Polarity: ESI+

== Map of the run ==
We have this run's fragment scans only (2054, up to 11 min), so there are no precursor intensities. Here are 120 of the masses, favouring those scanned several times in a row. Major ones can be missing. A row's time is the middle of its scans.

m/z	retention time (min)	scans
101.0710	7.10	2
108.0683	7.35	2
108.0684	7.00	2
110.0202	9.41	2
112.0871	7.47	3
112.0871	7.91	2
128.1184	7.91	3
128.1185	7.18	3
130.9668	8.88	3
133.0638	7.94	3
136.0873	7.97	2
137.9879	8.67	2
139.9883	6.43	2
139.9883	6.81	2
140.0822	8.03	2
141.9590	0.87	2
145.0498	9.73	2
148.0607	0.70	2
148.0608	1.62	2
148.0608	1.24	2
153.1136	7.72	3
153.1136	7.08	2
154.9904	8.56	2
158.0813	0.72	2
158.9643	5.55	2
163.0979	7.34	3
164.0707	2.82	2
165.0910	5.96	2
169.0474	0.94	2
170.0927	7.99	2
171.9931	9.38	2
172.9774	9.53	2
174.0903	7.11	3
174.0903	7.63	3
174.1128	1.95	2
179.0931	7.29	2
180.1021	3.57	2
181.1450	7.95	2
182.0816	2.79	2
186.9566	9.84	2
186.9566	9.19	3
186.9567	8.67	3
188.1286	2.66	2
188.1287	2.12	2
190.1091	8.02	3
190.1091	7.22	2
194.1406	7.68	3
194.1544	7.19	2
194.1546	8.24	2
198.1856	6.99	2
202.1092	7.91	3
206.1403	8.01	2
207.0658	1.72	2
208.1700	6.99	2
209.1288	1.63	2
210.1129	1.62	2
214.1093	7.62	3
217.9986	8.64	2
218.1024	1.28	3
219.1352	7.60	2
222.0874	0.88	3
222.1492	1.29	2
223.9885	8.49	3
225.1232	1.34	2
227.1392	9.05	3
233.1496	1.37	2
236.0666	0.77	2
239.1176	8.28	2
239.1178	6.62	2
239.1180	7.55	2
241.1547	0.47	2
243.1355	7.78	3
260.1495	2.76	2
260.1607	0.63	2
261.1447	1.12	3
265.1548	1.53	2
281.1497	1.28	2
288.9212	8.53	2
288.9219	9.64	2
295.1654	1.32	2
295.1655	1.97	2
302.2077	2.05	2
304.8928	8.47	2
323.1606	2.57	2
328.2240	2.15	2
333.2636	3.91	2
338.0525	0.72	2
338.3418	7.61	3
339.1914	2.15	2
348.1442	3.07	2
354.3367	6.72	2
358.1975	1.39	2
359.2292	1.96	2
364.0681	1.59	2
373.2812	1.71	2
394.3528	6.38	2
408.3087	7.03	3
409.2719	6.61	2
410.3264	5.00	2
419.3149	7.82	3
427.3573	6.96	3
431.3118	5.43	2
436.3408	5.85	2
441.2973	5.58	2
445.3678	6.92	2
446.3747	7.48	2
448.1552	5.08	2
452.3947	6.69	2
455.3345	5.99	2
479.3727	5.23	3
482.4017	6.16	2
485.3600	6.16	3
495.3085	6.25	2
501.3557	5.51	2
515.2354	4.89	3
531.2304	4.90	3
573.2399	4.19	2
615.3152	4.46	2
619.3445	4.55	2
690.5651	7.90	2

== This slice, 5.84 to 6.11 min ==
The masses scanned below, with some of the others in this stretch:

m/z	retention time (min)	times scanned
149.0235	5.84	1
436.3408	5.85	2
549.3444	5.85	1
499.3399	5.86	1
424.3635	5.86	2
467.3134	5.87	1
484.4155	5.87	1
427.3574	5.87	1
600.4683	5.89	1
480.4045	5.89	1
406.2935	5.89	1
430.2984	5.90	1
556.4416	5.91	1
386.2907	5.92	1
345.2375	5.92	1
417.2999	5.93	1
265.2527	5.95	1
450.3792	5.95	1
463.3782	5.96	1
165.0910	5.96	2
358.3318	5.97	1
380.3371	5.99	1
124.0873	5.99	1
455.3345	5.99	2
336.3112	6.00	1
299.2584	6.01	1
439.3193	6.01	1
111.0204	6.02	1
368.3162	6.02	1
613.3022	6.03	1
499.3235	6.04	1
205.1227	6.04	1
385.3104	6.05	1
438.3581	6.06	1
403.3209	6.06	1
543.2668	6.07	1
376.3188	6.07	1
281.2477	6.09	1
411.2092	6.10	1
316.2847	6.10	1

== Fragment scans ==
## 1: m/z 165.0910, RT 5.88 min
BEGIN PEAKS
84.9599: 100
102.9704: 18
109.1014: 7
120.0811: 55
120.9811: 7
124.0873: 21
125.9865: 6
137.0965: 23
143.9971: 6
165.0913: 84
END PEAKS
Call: Losses from the precursor: CO to 137.0965. By mass alone: 137.0965 C9H13O+, 124.0873 C6H10N3+, 120.0811 C8H10N+, 109.1014 C8H13+. Possible markers: 120.0811 (phenylalanine immonium). No formula scored well. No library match.

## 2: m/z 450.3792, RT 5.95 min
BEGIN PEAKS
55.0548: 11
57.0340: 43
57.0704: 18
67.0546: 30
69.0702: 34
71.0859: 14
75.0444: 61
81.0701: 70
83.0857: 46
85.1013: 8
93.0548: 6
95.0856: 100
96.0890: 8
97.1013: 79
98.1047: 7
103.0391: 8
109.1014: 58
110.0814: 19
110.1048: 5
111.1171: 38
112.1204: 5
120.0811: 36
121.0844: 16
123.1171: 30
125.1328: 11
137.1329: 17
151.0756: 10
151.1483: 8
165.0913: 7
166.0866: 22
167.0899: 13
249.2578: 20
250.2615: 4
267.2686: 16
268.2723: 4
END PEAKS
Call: Ion formula C24H52NO6+; adduct and structure open. Estimated probability 0.98. Likely class: Fatty Acyls.
Annotated peaks: 166.0866 C9H12NO2+ | 165.0913 C10H13O2+ | 151.1483 C11H19+ | 151.0756 C9H11O2+ | 137.1329 C10H17+ | 125.1328 C9H17+ | 123.1171 C9H15+ | 111.1171 C8H15+ | 109.1014 C8H13+ | 103.0391 C4H7O3+ | 97.1013 C7H13+ | 95.0856 C7H11+ | 93.0548 C3H9O3+ | 85.1013 C6H13+ | 83.0857 C6H11+ | 81.0701 C6H9+ | 75.0444 C3H7O2+ | 71.0859 C5H11+ | 69.0702 C5H9+ | 67.0546 C5H7+ | 57.0704 C4H9+ | 57.0340 C3H5O+ | 55.0548 C4H7+

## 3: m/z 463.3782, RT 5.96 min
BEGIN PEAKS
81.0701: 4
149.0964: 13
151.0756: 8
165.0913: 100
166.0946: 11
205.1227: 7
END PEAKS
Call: Ion formula C29H51O4+; adduct and structure open. Estimated probability 0.96. Likely class: Prenol lipids.
Annotated peaks: 205.1227 C13H17O2+ | 165.0913 C10H13O2+ | 151.0756 C9H11O2+ | 149.0964 C10H13O+ | 81.0701 C6H9+

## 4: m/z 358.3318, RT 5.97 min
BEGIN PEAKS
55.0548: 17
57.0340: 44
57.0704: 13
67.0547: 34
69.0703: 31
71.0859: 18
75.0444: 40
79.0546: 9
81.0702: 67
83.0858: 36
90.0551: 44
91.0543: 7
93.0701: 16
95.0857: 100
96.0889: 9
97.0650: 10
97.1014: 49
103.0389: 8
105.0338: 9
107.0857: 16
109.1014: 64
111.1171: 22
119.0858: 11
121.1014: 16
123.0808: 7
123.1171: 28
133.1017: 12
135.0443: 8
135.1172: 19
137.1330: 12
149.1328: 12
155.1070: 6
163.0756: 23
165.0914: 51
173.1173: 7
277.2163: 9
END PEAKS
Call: Ion formula C21H44NO3+; adduct and structure open. Estimated probability 0.98.
Annotated peaks: 173.1173 C9H17O3+ | 155.1070 C9H15O2+ | 149.1328 C11H17+ | 137.1330 C10H17+ | 135.1172 C10H15+ | 133.1017 C10H13+ | 123.1171 C9H15+ | 123.0808 C8H11O+ | 121.1014 C9H13+ | 119.0858 C9H11+ | 111.1171 C8H15+ | 109.1014 C8H13+ | 107.0857 C8H11+ | 103.0389 C4H7O3+ | 97.1014 C7H13+ | 97.0650 C6H9O+ | 95.0857 C7H11+ | 93.0701 C7H9+ | 91.0543 C7H7+ | 83.0858 C6H11+ | 81.0702 C6H9+ | 79.0546 C6H7+ | 75.0444 C3H7O2+ | 71.0859 C5H11+ | 69.0703 C5H9+ | 67.0547 C5H7+ | 57.0704 C4H9+ | 57.0340 C3H5O+ | 55.0548 C4H7+

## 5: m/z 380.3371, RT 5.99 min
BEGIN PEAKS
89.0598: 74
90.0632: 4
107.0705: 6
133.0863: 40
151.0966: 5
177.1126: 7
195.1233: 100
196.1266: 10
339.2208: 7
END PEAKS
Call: Tentatively 3,6,9,12-Tetraoxatetracosan-1-ol, CCCCCCCCCCCCOCCOCCOCCOCCO or a related isomer (C20H42O5, [M+NH4]+). Estimated probability 0.69. Likely class: Organooxygen compounds.
Annotated peaks: 195.1233 C8H19O5+ | 151.0966 C6H15O4+ | 107.0705 C4H11O3+

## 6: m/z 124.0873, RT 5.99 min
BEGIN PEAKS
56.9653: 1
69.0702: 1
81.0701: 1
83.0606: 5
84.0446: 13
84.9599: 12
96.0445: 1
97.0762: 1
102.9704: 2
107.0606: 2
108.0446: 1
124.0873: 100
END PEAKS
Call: Best ion formula, uncertain: C6H10N3+. This spectrum alone may not be enough to confirm it.

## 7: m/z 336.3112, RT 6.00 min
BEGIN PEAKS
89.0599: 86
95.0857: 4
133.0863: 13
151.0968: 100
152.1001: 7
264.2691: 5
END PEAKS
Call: [M+NH4]+ of C18H38O4; probably Triethylene Glycol Monododecyl Ether, CCCCCCCCCCCCOCCOCCOCCO or a near isomer. Estimated probability 0.77. Likely class: Organooxygen compounds.
Annotated peaks: 264.2691 C18H34N+ | 151.0968 C6H15O4+ | 95.0857 C7H11+

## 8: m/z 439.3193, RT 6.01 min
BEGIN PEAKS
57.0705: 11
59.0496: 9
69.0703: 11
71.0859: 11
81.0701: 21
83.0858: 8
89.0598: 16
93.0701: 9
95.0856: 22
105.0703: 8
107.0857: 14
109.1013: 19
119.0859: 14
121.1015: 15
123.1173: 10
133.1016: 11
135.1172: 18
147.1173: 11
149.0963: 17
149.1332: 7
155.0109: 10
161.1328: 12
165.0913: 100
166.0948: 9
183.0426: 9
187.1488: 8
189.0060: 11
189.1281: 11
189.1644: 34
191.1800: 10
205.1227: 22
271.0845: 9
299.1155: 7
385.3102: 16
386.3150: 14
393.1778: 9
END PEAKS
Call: Best ion formula, uncertain: C27H44NaO3+. This ion alone may not settle the call. Estimated probability 0.78.
Annotated peaks: 385.3102 C26H41O2+ (CH3NaO lost) | 205.1227 C13H17O2+ | 191.1800 C14H23+ | 189.1644 C14H21+ | 189.1281 C13H17O+ | 187.1488 C14H19+ | 183.0426 C10H8NaO2+ | 165.0913 C10H13O2+ | 161.1328 C12H17+ | 149.1332 C11H17+ | 149.0963 C10H13O+ | 147.1173 C11H15+ | 135.1172 C10H15+ | 133.1016 C10H13+ | 123.1173 C9H15+ | 121.1015 C9H13+ | 119.0859 C9H11+ | 109.1013 C8H13+ | 107.0857 C8H11+ | 105.0703 C8H9+ | 95.0856 C7H11+ | 93.0701 C7H9+ | 83.0858 C6H11+ | 81.0701 C6H9+ | 71.0859 C5H11+ | 69.0703 C5H9+ | 59.0496 C3H7O+ | 57.0705 C4H9+

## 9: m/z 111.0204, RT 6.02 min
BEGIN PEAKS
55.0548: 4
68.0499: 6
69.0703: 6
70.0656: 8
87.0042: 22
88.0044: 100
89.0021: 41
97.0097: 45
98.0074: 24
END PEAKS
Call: No formula scored well. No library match.

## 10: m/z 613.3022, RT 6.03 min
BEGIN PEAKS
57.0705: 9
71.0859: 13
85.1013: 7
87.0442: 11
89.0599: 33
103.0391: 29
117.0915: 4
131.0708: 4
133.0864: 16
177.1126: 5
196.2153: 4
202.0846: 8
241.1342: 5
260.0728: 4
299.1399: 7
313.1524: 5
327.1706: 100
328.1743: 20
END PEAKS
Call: By mass alone: 133.0864 C6H13O3+, 103.0391 C4H7O3+, 89.0599 C4H9O2+, 87.0442 C4H7O2+, 85.1013 C6H13+, 71.0859 C5H11+, 57.0705 C4H9+. Possible markers: 133.0864 (polyethylene glycol unit), 89.0599 (polyethylene glycol unit). No formula scored well. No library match.

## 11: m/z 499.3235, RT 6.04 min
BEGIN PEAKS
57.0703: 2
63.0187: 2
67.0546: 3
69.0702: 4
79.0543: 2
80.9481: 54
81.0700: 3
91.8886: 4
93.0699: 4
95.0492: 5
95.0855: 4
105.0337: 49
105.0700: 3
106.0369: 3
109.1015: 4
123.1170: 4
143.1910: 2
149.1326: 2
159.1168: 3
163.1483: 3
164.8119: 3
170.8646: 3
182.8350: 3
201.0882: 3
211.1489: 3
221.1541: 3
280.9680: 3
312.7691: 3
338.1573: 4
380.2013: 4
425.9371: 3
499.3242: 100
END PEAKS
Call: By mass alone: 163.1483 C12H19+, 123.1170 C9H15+, 109.1015 C8H13+, 105.0700 C8H9+, 95.0855 C7H11+, 95.0492 C6H7O+, 93.0699 C7H9+, 81.0700 C6H9+, 69.0702 C5H9+, 67.0546 C5H7+. No formula scored well. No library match.

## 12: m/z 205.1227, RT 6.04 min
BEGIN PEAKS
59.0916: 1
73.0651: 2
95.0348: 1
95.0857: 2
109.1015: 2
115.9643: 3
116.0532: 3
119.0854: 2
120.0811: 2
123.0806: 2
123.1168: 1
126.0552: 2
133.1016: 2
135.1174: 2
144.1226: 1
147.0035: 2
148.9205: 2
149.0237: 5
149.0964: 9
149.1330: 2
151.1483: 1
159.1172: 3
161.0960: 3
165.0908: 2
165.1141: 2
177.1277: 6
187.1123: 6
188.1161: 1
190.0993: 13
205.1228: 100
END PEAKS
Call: Level 4: C13H17O2+.
Annotated peaks: 205.1228 precursor | 190.0993 C12H14O2+• | 187.1123 C13H15O+ (H2O lost) | 177.1277 C12H17O+ (CO lost) | 165.0908 C10H13O2+ (C3H4 lost) | 161.0960 C11H13O+ (C2H4O lost) | 159.1172 C12H15+ (CH2O2 lost) | 149.1330 C11H17+ (C2O2 lost) | 149.0964 C10H13O+ (C3H4O lost) | 135.1174 C10H15+ (C3H2O2 lost) | 133.1016 C10H13+ (C3H4O2 lost) | 123.1168 C9H15+ (C4H2O2 lost) | 123.0806 C8H11O+ (C5H6O lost) | 119.0854 C9H11+ (C4H6O2 lost) | 109.1015 C8H13+ (C5H4O2 lost) | 95.0857 C7H11+ | 73.0651 C4H9O+

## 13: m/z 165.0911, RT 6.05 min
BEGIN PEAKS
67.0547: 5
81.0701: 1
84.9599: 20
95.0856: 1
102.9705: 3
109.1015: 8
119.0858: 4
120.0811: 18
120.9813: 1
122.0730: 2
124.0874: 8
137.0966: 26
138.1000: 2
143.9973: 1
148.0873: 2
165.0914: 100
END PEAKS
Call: Losses from the precursor: CO to 137.0966, CH2O2 to 119.0858. By mass alone: 148.0873 C8H10N3+, 137.0966 C9H13O+, 124.0874 C6H10N3+, 120.0811 C8H10N+, 119.0858 C9H11+, 109.1015 C8H13+, 81.0701 C6H9+, 67.0547 C5H7+. Possible markers: 120.0811 (phenylalanine immonium). No formula scored well. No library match.

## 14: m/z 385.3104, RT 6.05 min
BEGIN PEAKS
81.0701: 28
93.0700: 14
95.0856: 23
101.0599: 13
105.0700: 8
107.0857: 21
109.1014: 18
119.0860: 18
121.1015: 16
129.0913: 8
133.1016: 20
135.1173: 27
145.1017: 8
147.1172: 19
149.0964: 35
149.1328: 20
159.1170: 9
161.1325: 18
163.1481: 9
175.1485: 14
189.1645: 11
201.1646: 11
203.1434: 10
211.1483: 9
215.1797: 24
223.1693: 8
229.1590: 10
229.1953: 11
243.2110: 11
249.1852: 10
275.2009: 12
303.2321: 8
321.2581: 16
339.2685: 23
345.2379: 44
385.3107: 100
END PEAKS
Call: Ion formula C26H41O2+; adduct and structure open. Estimated probability 0.96. Likely class: Steroids and steroid derivatives.
Annotated peaks: 385.3107 precursor | 339.2685 C24H35O+ (C2H6O lost) | 321.2581 C24H33+ | 303.2321 C20H31O2+ (C6H10 lost) | 275.2009 C18H27O2+ | 249.1852 C16H25O2+ | 243.2110 C18H27+ | 229.1953 C17H25+ | 229.1590 C16H21O+ | 223.1693 C14H23O2+ | 215.1797 C16H23+ | 211.1483 C16H19+ | 203.1434 C14H19O+ | 201.1646 C15H21+ | 189.1645 C14H21+ | 175.1485 C13H19+ | 163.1481 C12H19+ | 161.1325 C12H17+ | 159.1170 C12H15+ | 149.1328 C11H17+ | 149.0964 C10H13O+ | 147.1172 C11H15+ | 145.1017 C11H13+ | 135.1173 C10H15+ | 133.1016 C10H13+ | 129.0913 C7H13O2+ | 121.1015 C9H13+ | 119.0860 C9H11+ | 109.1014 C8H13+ | 107.0857 C8H11+ | 105.0700 C8H9+ | 101.0599 C5H9O2+ | 95.0856 C7H11+ | 93.0700 C7H9+ | 81.0701 C6H9+

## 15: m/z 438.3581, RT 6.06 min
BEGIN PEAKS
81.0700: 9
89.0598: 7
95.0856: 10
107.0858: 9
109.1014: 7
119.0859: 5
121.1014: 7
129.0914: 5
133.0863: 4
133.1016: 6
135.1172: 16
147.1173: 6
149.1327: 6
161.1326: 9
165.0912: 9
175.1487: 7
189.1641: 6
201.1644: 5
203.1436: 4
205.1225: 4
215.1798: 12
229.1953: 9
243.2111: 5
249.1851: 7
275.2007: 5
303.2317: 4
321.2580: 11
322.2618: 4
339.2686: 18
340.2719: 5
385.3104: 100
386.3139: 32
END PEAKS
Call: [M+NH4]+ of C26H44O4; probably CCOC(=O)CCC(C)C1CCC2C3CCC4CC(O)CCC4(C)C3CC(O)C12C or a near isomer. Estimated probability 0.77. Likely class: Steroids and steroid derivatives.
Annotated peaks: 385.3104 C26H41O2+ (2 H2O + NH3 lost) | 339.2686 C24H35O+ | 321.2580 C24H33+ | 249.1851 C16H25O2+ | 229.1953 C17H25+ | 215.1798 C16H23+ | 205.1225 C13H17O2+ | 203.1436 C14H19O+ | 201.1644 C15H21+ | 189.1641 C14H21+ | 175.1487 C13H19+ | 165.0912 C10H13O2+ | 161.1326 C12H17+ | 149.1327 C11H17+ | 147.1173 C11H15+ | 135.1172 C10H15+ | 133.1016 C10H13+ | 129.0914 C7H13O2+ | 121.1014 C9H13+ | 119.0859 C9H11+ | 109.1014 C8H13+ | 107.0858 C8H11+ | 95.0856 C7H11+ | 81.0700 C6H9+
Chance of each structure for C26H44O4 [M+NH4]+: 0.36 CCOC(=O)CCC(C)C1CCC2C3CCC4CC(O)CCC4(C)C3CC(O)C12C | 0.04 CCOC(=O)CCC(C)C1CCC2C3C(O)CC4CC(O)CCC4(C)C3CCC12C | 0.04 CCC1(O)CC2CC(O)CCC2(C)C2CCC3(C)C(C(C)CCC(=O)O)CCC3C21 | 0.56 not listed

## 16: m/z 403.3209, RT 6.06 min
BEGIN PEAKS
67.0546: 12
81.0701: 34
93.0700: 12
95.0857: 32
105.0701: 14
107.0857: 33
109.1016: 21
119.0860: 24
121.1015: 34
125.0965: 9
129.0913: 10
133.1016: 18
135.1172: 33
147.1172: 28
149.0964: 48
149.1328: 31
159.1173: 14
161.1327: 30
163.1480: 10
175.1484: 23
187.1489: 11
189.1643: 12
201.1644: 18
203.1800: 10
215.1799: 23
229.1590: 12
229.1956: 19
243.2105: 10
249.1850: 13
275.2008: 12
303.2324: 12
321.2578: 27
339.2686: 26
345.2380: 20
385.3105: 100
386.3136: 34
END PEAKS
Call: Comes out with scan 15, and the two masses fit one molecule, C26H44O4, as [M+NH4]+ there and [M+H-H2O]+ here. Without that clue: Tentatively CCOC(=O)CCC(C)C1CCC2C3CC(O)C4CC(O)CCC4(C)C3CCC12C or a related isomer (C26H44O4, [M+H-H2O]+). Estimated probability 0.52. Likely class: Steroids and steroid derivatives.
Annotated peaks: 385.3105 C26H41O2+ (H2O lost) | 339.2686 C24H35O+ | 321.2578 C24H33+ | 303.2324 C20H31O2+ | 275.2008 C18H27O2+ | 249.1850 C16H25O2+ | 243.2105 C18H27+ | 229.1956 C17H25+ | 229.1590 C16H21O+ | 215.1799 C16H23+ | 203.1800 C15H23+ | 201.1644 C15H21+ | 189.1643 C14H21+ | 187.1489 C14H19+ | 175.1484 C13H19+ | 163.1480 C12H19+ | 161.1327 C12H17+ | 159.1173 C12H15+ | 149.1328 C11H17+ | 149.0964 C10H13O+ | 147.1172 C11H15+ | 135.1172 C10H15+ | 133.1016 C10H13+ | 129.0913 C7H13O2+ | 125.0965 C8H13O+ | 121.1015 C9H13+ | 119.0860 C9H11+ | 109.1016 C8H13+ | 107.0857 C8H11+ | 105.0701 C8H9+ | 95.0857 C7H11+ | 93.0700 C7H9+ | 81.0701 C6H9+ | 67.0546 C5H7+
Chance of each structure: 0.42 CCOC(=O)CCC(C)C1CCC2C3CC(O)C4CC(O)CCC4(C)C3CCC12C as [M+H-H2O]+ | 0.16 CCOC(=O)CCC(C)C1CCC2C3CC=C4CC(O)CCC4(C)C3CCC12C as [M+H]+ | 0.12 CCOC(=O)CCC(C)C1CCC2C3C(O)CC4CC(O)CCC4(C)C3CCC12C as [M+H-H2O]+ | 0.06 CCOC(=O)CCC(C)C1CCC2C3CCC4CC(O)CCC4(C)C3CC(O)C12C as [M+H-H2O]+ | 0.24 not listed

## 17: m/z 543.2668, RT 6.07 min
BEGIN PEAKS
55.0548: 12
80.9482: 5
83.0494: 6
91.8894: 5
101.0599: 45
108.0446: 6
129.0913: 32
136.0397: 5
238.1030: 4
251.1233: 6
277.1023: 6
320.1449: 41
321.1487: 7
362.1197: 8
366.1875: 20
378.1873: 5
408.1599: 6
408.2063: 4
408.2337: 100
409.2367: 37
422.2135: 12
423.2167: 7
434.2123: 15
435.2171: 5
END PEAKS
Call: By mass alone: 129.0913 C7H13O2+, 108.0446 C6H6NO+, 101.0599 C5H9O2+, 83.0494 C5H7O+, 55.0548 C4H7+. No formula scored well. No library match.

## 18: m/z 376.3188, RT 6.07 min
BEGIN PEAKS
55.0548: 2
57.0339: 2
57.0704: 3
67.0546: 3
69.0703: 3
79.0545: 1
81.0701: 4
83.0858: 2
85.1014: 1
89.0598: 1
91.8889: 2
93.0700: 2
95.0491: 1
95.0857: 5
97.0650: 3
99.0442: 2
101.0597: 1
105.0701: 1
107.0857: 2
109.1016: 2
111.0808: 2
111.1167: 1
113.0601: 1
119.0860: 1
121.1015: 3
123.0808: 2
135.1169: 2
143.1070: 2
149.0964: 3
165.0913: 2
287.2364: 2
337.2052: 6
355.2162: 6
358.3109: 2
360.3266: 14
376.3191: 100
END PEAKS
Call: By mass alone: 149.0964 C10H13O+, 143.1070 C8H15O2+, 135.1169 C10H15+, 123.0808 C8H11O+, 121.1015 C9H13+, 119.0860 C9H11+, 113.0601 C6H9O2+, 111.1167 C8H15+, 111.0808 C7H11O+, 109.1016 C8H13+, 107.0857 C8H11+, 105.0701 C8H9+, 101.0597 C5H9O2+, 99.0442 C5H7O2+, 97.0650 C6H9O+, 95.0857 C7H11+, 95.0491 C6H7O+, 93.0700 C7H9+, 89.0598 C4H9O2+, 85.1014 C6H13+, 83.0858 C6H11+, 81.0701 C6H9+, 79.0545 C6H7+, 69.0703 C5H9+, 67.0546 C5H7+, 57.0704 C4H9+, 57.0339 C3H5O+, 55.0548 C4H7+. No formula scored well. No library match.

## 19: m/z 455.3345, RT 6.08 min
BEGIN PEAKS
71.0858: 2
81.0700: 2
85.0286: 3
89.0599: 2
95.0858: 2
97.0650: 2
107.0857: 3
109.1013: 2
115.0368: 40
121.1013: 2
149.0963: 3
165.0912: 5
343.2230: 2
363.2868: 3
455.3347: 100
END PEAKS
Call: C24H48NaO6+; most likely C24H48O6 as [M+Na]+. No structure assigned. Estimated probability 0.91. Likely class: Fatty Acyls. A better scan would help confirm this.
Annotated peaks: 455.3347 precursor | 363.2868 C21H40NaO3+ (C3H8O3 lost) | 165.0912 C10H13O2+ | 149.0963 C10H13O+ | 121.1013 C9H13+ | 115.0368 C3H8NaO3+ | 109.1013 C8H13+ | 107.0857 C8H11+ | 97.0650 C6H9O+ | 95.0858 C7H11+ | 85.0286 C4H5O2+ | 81.0700 C6H9+ | 71.0858 C5H11+

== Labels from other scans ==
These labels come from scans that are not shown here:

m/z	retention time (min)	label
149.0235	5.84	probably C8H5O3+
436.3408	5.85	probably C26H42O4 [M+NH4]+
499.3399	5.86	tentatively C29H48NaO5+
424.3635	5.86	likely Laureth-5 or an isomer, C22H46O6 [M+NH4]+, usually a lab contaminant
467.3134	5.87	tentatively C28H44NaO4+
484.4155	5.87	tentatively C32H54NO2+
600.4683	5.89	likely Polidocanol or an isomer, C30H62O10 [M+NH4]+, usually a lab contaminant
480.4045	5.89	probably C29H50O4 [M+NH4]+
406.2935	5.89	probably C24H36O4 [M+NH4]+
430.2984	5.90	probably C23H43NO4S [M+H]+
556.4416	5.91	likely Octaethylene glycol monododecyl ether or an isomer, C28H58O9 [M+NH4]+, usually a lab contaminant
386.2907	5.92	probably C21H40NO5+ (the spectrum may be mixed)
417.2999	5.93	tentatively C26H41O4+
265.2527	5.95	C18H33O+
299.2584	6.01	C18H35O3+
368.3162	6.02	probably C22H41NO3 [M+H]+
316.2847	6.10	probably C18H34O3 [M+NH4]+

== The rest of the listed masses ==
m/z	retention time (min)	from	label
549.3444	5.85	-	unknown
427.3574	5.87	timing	probably [M+H-2H2O]+ of the molecule that gives 480.4045 (C29H50O4)
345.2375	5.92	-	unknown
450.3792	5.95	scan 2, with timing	probably [M+NH4]+ of the molecule that gives 455.3345 (C24H48O6)
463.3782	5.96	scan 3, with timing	probably [M+H]+ of the molecule that gives 480.4045 (C29H50O4)
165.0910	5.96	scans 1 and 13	unknown
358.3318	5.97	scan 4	C21H44NO3+
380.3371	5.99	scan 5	tentatively 3,6,9,12-Tetraoxatetracosan-1-ol or an isomer, C20H42O5 [M+NH4]+, usually a lab contaminant
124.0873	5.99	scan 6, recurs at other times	tentatively C6H10N3+ (perhaps background, or a peak's tail)
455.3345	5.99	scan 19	probably C24H48O6 [M+Na]+
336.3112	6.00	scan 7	likely Triethylene Glycol Monododecyl Ether or an isomer, C18H38O4 [M+NH4]+, usually a lab contaminant
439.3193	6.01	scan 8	tentatively C27H44NaO3+
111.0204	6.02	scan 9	unknown
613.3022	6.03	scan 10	unknown
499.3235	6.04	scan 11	unknown
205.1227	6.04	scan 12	C13H17O2+
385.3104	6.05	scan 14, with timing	probably [M+H-2H2O]+ of the molecule that gives 438.3581 (C26H44O4)
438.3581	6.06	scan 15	likely CCOC(=O)CCC(C)C1CCC2C3CCC4CC(O)CCC4(C)C3CC(O)C12C or an isomer, C26H44O4 [M+NH4]+
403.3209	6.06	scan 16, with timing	tentatively CCOC(=O)CCC(C)C1CCC2C3CC(O)C4CC(O)CCC4(C)C3CCC12C or an isomer, C26H44O4 [M+H-H2O]+, though it may just be [M+H-H2O]+ of the molecule that gives 438.3581 (C26H44O4)
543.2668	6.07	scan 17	unknown
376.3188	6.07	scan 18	unknown
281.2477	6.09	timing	probably [M+H-H2O]+ of the molecule that gives 316.2847 (C18H34O3)
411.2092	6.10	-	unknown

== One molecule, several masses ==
- At 5.89 min, 3 masses probably come from one molecule, C29H50O4: 480.4045 [M+NH4]+, 463.3782 [M+H]+ and 427.3574 [M+H-2H2O]+.
- At 5.99 min, 2 masses probably come from one molecule, C24H48O6: 455.3345 [M+Na]+ and 450.3792 [M+NH4]+.
- At 6.06 min, 2 masses probably come from one molecule, likely CCOC(=O)CCC(C)C1CCC2C3CCC4CC(O)CCC4(C)C3CC(O)C12C or an isomer (C26H44O4): 438.3581 [M+NH4]+ and 385.3104 [M+H-2H2O]+.
- At 6.10 min, 2 masses probably come from one molecule, C18H34O3: 316.2847 [M+NH4]+ and 281.2477 [M+H-H2O]+.